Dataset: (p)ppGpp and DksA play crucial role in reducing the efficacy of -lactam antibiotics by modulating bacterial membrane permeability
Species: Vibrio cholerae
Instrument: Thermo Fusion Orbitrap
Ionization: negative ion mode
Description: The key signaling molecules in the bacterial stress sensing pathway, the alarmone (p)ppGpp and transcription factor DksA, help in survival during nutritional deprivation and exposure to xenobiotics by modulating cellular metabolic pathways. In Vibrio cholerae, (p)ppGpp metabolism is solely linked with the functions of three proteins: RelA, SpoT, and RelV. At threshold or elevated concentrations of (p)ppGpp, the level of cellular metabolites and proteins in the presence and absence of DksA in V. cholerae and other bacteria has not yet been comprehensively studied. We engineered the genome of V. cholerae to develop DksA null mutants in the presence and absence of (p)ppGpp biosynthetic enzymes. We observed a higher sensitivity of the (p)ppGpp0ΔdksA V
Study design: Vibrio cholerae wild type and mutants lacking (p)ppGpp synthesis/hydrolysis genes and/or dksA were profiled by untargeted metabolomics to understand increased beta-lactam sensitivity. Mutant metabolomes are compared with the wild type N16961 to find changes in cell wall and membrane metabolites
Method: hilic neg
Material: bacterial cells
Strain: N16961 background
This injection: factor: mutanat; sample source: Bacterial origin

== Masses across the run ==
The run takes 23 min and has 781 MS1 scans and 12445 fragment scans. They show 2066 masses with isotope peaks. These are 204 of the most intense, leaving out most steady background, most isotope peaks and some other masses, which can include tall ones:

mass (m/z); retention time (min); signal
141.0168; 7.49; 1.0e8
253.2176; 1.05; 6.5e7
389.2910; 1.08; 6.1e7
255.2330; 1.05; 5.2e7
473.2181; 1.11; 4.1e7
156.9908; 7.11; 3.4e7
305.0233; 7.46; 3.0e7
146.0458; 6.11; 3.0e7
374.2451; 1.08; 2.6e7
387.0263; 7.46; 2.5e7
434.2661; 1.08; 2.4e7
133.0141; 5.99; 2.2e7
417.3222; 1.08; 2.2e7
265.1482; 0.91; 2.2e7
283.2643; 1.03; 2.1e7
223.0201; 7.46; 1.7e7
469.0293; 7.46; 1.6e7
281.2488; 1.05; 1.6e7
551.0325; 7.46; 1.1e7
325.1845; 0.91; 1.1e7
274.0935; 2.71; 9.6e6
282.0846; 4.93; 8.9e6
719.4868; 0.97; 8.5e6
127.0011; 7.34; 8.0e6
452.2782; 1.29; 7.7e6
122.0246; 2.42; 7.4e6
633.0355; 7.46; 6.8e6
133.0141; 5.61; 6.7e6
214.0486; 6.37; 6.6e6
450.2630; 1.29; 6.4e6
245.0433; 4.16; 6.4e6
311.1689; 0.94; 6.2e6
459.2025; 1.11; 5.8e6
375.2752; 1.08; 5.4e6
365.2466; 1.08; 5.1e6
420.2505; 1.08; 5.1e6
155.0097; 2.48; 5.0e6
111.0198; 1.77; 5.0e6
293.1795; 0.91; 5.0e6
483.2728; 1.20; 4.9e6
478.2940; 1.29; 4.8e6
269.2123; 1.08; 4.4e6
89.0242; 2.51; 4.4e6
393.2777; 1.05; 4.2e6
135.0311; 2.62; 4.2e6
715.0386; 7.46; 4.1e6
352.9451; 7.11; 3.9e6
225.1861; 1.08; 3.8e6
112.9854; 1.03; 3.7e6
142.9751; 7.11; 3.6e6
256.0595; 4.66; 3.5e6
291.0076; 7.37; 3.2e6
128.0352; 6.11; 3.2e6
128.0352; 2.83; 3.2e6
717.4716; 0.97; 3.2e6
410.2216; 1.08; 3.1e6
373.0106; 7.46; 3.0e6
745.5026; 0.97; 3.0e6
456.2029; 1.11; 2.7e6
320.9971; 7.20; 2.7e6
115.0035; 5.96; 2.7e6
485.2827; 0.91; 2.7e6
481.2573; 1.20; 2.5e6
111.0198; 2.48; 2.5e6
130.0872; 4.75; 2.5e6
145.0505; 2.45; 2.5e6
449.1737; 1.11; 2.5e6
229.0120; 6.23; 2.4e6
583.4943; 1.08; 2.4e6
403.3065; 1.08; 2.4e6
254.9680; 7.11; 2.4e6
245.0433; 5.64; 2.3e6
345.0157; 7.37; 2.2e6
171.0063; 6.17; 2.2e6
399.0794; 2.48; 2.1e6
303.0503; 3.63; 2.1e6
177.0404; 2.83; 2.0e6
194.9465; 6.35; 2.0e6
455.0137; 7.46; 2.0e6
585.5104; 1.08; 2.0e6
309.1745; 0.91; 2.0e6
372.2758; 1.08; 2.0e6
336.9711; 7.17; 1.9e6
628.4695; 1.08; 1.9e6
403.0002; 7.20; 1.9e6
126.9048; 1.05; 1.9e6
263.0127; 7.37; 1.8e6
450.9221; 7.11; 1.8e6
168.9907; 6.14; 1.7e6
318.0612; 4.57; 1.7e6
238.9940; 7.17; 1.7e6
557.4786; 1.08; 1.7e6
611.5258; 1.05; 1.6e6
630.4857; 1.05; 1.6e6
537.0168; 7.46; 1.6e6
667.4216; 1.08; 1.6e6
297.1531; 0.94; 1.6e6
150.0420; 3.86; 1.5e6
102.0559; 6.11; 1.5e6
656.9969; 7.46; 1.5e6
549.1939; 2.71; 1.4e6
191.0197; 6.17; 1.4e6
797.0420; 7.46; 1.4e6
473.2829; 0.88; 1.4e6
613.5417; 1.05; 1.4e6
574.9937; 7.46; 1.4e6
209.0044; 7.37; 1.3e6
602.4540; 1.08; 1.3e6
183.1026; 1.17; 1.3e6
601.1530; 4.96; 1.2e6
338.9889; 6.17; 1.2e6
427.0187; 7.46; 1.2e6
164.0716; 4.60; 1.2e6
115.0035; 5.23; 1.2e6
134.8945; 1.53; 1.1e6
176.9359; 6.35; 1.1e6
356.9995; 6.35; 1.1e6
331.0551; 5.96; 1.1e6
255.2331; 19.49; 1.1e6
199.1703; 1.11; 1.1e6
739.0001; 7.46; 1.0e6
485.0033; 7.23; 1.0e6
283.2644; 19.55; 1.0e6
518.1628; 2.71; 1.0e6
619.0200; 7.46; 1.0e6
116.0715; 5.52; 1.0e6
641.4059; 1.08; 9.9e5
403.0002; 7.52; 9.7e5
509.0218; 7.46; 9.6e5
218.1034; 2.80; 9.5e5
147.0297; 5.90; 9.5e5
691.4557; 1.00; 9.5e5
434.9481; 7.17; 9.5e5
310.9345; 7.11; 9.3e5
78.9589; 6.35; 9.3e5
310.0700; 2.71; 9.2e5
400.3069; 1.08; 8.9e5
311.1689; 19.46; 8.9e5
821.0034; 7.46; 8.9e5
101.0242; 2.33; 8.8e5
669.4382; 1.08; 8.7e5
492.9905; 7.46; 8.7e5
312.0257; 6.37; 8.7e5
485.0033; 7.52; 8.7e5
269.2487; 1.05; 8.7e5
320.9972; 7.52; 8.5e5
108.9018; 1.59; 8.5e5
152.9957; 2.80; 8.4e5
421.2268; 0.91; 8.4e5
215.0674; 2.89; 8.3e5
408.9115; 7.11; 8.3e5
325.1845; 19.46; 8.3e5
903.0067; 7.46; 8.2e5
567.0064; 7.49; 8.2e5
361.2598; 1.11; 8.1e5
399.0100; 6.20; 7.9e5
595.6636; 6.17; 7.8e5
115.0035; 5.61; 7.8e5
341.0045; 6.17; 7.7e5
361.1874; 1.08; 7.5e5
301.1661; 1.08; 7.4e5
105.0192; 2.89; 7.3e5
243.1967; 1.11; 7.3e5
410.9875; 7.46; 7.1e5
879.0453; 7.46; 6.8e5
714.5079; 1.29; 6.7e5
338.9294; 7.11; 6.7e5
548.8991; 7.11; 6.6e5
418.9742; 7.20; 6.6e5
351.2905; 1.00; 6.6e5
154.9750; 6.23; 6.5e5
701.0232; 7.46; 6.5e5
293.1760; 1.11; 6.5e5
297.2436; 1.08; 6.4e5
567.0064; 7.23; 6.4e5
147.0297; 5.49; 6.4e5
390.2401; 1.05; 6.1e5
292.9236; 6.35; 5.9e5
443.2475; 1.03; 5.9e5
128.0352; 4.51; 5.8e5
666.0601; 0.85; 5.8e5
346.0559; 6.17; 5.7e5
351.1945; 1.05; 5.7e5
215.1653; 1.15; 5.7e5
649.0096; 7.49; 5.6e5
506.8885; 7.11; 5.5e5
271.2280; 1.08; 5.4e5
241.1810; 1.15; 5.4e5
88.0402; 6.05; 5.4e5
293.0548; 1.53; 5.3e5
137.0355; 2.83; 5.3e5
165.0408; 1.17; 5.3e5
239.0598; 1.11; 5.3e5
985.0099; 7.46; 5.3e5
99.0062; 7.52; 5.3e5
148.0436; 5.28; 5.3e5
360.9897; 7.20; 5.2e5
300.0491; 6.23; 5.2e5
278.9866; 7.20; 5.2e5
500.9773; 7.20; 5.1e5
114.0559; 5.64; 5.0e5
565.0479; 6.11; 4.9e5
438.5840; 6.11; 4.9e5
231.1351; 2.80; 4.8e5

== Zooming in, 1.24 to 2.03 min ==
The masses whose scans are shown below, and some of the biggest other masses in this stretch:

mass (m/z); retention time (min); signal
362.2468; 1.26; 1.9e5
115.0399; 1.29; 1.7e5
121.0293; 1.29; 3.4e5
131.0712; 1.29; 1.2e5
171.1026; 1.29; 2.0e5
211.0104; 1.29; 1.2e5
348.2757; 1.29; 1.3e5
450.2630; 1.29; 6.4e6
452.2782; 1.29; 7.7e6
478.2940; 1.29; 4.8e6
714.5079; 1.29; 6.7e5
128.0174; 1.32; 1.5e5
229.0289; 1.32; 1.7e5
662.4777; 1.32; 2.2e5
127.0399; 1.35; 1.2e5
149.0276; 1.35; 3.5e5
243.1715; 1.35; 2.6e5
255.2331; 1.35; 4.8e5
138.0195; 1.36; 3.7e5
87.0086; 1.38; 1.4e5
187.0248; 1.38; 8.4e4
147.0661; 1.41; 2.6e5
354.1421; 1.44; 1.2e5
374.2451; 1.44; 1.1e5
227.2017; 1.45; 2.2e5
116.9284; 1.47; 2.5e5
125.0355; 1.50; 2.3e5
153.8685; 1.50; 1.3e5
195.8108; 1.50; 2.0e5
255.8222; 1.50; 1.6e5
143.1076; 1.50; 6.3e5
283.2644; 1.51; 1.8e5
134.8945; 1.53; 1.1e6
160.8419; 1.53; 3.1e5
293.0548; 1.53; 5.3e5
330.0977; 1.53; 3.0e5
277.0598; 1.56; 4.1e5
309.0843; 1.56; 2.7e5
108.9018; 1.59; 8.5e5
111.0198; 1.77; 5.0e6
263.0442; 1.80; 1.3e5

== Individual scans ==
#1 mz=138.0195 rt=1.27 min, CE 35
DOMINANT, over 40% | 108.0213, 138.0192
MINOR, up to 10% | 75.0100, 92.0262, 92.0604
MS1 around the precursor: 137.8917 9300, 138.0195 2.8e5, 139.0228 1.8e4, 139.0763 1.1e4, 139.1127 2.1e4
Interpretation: Ion C6H4NO3-, likely [M-H]- of C6H5NO3; structure open.

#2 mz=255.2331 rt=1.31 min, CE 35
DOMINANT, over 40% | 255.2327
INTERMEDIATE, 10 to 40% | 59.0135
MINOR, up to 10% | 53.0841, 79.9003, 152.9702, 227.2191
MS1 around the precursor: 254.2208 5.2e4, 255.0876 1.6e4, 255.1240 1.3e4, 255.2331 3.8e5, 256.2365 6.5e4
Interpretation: The ion is C16H31O2-. May be an in-source fragment. Confidence 0.99.
Peaks:
59.0135 = C2H3O2-
255.2327 = C16H31O2- (precursor)

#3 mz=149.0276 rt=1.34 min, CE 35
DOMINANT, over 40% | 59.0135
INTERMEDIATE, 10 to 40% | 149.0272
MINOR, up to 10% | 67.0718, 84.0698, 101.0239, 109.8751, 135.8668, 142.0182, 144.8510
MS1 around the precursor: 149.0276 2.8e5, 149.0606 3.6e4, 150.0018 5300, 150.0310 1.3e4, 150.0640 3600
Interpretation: Ion C5H9O3S-, likely [M-H]- of C5H10O3S; structure open. Confidence 0.89.
Peaks:
59.0135 = C2H3O2- (loss of C3H6OS)
101.0239 = C4H5O3- (loss of CH4S)
149.0272 = C5H9O3S- (precursor)

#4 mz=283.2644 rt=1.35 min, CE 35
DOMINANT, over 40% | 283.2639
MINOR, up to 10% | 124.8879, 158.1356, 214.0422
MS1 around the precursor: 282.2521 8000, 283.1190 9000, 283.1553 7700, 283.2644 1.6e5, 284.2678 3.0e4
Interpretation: Ion formula probably C18H35O2-.

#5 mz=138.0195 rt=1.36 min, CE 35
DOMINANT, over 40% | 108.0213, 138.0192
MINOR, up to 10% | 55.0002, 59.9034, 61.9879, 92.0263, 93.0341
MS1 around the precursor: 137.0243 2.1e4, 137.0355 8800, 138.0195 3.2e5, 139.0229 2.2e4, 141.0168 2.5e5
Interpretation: Ion C6H4NO3-, likely [M-H]- of C6H5NO3; structure open.

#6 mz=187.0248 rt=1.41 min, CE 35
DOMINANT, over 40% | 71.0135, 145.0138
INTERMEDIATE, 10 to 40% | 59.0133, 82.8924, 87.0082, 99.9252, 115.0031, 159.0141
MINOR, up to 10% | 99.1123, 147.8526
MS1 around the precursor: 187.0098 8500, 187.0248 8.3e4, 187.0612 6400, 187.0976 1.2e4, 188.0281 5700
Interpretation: The ion is C7H7O6-. Confidence 0.98.
Peaks:
59.0133 = C2H3O2-
71.0135 = C3H3O2-
87.0082 = C3H3O3-
115.0031 = C4H3O4- (loss of C3H4O2)
145.0138 = C5H5O5- (loss of C2H2O)

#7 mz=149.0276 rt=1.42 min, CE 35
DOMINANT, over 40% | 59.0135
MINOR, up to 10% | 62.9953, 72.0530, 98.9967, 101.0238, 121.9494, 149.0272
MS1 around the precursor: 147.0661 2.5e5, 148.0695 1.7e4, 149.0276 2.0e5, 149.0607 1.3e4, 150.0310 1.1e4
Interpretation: Ion C5H9O3S-, likely [M-H]- of C5H10O3S; structure open. Confidence 0.83.
Peaks:
59.0135 = C2H3O2- (loss of C3H6OS)
149.0272 = C5H9O3S- (precursor)

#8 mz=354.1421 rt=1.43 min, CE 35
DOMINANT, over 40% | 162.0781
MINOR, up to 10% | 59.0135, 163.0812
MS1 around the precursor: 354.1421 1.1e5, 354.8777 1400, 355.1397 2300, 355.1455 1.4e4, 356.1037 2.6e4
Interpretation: Ion C14H20N5O6-, likely [M+CH3COO]- of C12H17N5O4; structure open. Confidence 0.75.
Candidates for C12H17N5O4 [M+CH3COO]-, with the chance of each:
N6,N6-Dimethyladenosine, CN(C)c1ncnc2c1ncn2C1OC(CO)C(O)C1O, p=0.18
n6-ethyladenosine, CCNc1ncnc2c1ncn2C1OC(CO)C(O)C1O, p=0.04
none of these, p=0.78
Peaks:
59.0135 = C2H3O2-
162.0781 = C7H8N5-

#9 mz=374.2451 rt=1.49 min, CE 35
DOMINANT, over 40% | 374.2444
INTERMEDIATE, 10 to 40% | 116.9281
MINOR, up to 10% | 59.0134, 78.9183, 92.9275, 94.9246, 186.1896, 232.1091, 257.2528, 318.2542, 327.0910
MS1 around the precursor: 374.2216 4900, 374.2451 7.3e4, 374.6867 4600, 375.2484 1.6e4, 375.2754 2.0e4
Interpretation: Ion formula probably C21H32N3O3-. This scan alone may not settle the call.

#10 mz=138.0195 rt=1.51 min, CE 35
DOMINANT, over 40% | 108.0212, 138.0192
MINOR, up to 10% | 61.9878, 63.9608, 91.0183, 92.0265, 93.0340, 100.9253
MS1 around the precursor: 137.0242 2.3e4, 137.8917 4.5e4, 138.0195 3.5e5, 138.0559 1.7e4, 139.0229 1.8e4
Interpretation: The ion is C6H4NO3-.

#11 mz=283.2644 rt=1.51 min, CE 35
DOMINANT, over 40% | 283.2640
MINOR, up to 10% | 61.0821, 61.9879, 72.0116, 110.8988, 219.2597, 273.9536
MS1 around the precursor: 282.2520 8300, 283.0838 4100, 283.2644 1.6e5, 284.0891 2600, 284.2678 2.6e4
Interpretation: Ion formula probably C18H35O2-.

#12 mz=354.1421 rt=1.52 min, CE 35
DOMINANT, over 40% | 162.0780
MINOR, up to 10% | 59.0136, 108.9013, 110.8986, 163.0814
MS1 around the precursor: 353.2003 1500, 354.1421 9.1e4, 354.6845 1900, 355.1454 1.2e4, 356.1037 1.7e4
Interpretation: Ion C14H20N5O6-, likely [M+CH3COO]- of C12H17N5O4; structure open. Confidence 0.75.
Candidates for C12H17N5O4 [M+CH3COO]-, with the chance of each:
N6,N6-Dimethyladenosine, CN(C)c1ncnc2c1ncn2C1OC(CO)C(O)C1O, p=0.18
n6-ethyladenosine, CCNc1ncnc2c1ncn2C1OC(CO)C(O)C1O, p=0.04
none of these, p=0.78
Peaks:
59.0136 = C2H3O2-
162.0780 = C7H8N5-

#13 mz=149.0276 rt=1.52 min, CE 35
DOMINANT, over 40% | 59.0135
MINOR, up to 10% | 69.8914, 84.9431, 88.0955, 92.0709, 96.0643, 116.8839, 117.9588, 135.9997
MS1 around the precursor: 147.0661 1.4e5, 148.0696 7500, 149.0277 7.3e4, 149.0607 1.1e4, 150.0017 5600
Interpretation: Ion C5H9O3S-, likely [M-H]- of C5H10O3S; structure open. Confidence 0.74.
Peaks:
59.0135 = C2H3O2- (loss of C3H6OS)

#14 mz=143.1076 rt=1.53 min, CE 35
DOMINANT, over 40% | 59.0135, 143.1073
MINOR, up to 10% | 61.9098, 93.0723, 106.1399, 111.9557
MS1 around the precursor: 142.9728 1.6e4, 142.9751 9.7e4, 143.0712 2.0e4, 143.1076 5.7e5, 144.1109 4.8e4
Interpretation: Ion C8H15O2-, likely [M-H]- of C8H16O2; structure open. Confidence 0.76.
Candidates for C8H16O2 [M-H]-, with the chance of each:
Hexyl acetate, CCCCCCOC(C)=O, p=0.25
none of these, p=0.75
Peaks:
59.0135 = C2H3O2- (loss of C6H12)
143.1073 = C8H15O2- (precursor)

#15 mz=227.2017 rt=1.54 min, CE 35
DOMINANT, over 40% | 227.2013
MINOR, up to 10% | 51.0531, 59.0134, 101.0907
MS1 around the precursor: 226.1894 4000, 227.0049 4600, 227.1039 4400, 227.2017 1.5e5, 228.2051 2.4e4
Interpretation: Ion C14H27O2-, likely [M-H]- of C14H28O2; structure open.

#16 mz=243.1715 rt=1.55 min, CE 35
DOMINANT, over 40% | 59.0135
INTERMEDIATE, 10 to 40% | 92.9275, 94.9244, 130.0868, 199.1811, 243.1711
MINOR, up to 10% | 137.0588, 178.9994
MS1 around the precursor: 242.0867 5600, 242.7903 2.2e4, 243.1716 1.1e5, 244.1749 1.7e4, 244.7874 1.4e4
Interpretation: Ion C12H23N2O3-, likely [M-H]- of C12H24N2O3; structure open. Confidence 0.70.
Peaks:
59.0135 = C2H3O2-
130.0868 = C6H12NO2-
199.1811 = C11H23N2O- (loss of CO2)
243.1711 = C12H23N2O3- (precursor)

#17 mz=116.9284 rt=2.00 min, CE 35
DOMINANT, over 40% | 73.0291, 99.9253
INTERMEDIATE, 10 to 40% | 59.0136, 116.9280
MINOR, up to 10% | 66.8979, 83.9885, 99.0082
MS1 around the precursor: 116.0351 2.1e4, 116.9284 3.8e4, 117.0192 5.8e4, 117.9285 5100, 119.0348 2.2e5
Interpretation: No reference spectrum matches. No confident formula. The spectrum may be mixed.

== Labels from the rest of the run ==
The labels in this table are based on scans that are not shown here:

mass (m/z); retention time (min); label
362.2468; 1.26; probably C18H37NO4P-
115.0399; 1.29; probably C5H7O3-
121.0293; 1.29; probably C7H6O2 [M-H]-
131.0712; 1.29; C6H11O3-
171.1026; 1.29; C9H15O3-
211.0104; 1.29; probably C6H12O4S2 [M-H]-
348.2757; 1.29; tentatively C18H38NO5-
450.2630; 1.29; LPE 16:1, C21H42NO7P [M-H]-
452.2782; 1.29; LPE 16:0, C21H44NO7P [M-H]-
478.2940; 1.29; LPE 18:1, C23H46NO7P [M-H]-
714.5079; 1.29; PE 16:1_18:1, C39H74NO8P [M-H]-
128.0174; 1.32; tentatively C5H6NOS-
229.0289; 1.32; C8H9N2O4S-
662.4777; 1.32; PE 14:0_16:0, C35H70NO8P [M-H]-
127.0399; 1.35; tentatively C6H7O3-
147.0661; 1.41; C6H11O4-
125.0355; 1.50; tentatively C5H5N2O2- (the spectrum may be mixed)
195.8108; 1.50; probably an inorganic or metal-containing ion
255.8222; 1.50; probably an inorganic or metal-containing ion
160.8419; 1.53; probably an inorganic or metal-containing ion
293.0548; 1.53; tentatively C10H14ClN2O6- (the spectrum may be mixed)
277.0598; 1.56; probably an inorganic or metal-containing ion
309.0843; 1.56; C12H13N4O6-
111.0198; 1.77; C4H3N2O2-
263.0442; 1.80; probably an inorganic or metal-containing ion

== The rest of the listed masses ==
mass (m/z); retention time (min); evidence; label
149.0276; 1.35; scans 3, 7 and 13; probably C5H10O3S [M-H]-
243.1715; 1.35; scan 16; probably C12H24N2O3 [M-H]-
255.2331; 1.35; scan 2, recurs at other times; C16H31O2- (perhaps background, or a peak's tail)
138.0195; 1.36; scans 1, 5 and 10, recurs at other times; probably C6H5NO3 [M-H]- (perhaps background, or a peak's tail)
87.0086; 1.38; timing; probably an in-source fragment of the molecule that gives 187.0248 (C7H7O6-)
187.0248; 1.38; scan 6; C7H7O6-
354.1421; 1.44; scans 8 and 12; probably C12H17N5O4 [M+CH3COO]-
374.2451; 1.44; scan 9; tentatively C21H32N3O3-
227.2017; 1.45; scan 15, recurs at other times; probably C14H28O2 [M-H]- (perhaps background, or a peak's tail)
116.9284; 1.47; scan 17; unlabelled
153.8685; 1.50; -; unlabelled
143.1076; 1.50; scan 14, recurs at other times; probably C8H16O2 [M-H]- (perhaps background, or a peak's tail)
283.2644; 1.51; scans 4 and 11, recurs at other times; tentatively C18H35O2- (perhaps background, or a peak's tail)
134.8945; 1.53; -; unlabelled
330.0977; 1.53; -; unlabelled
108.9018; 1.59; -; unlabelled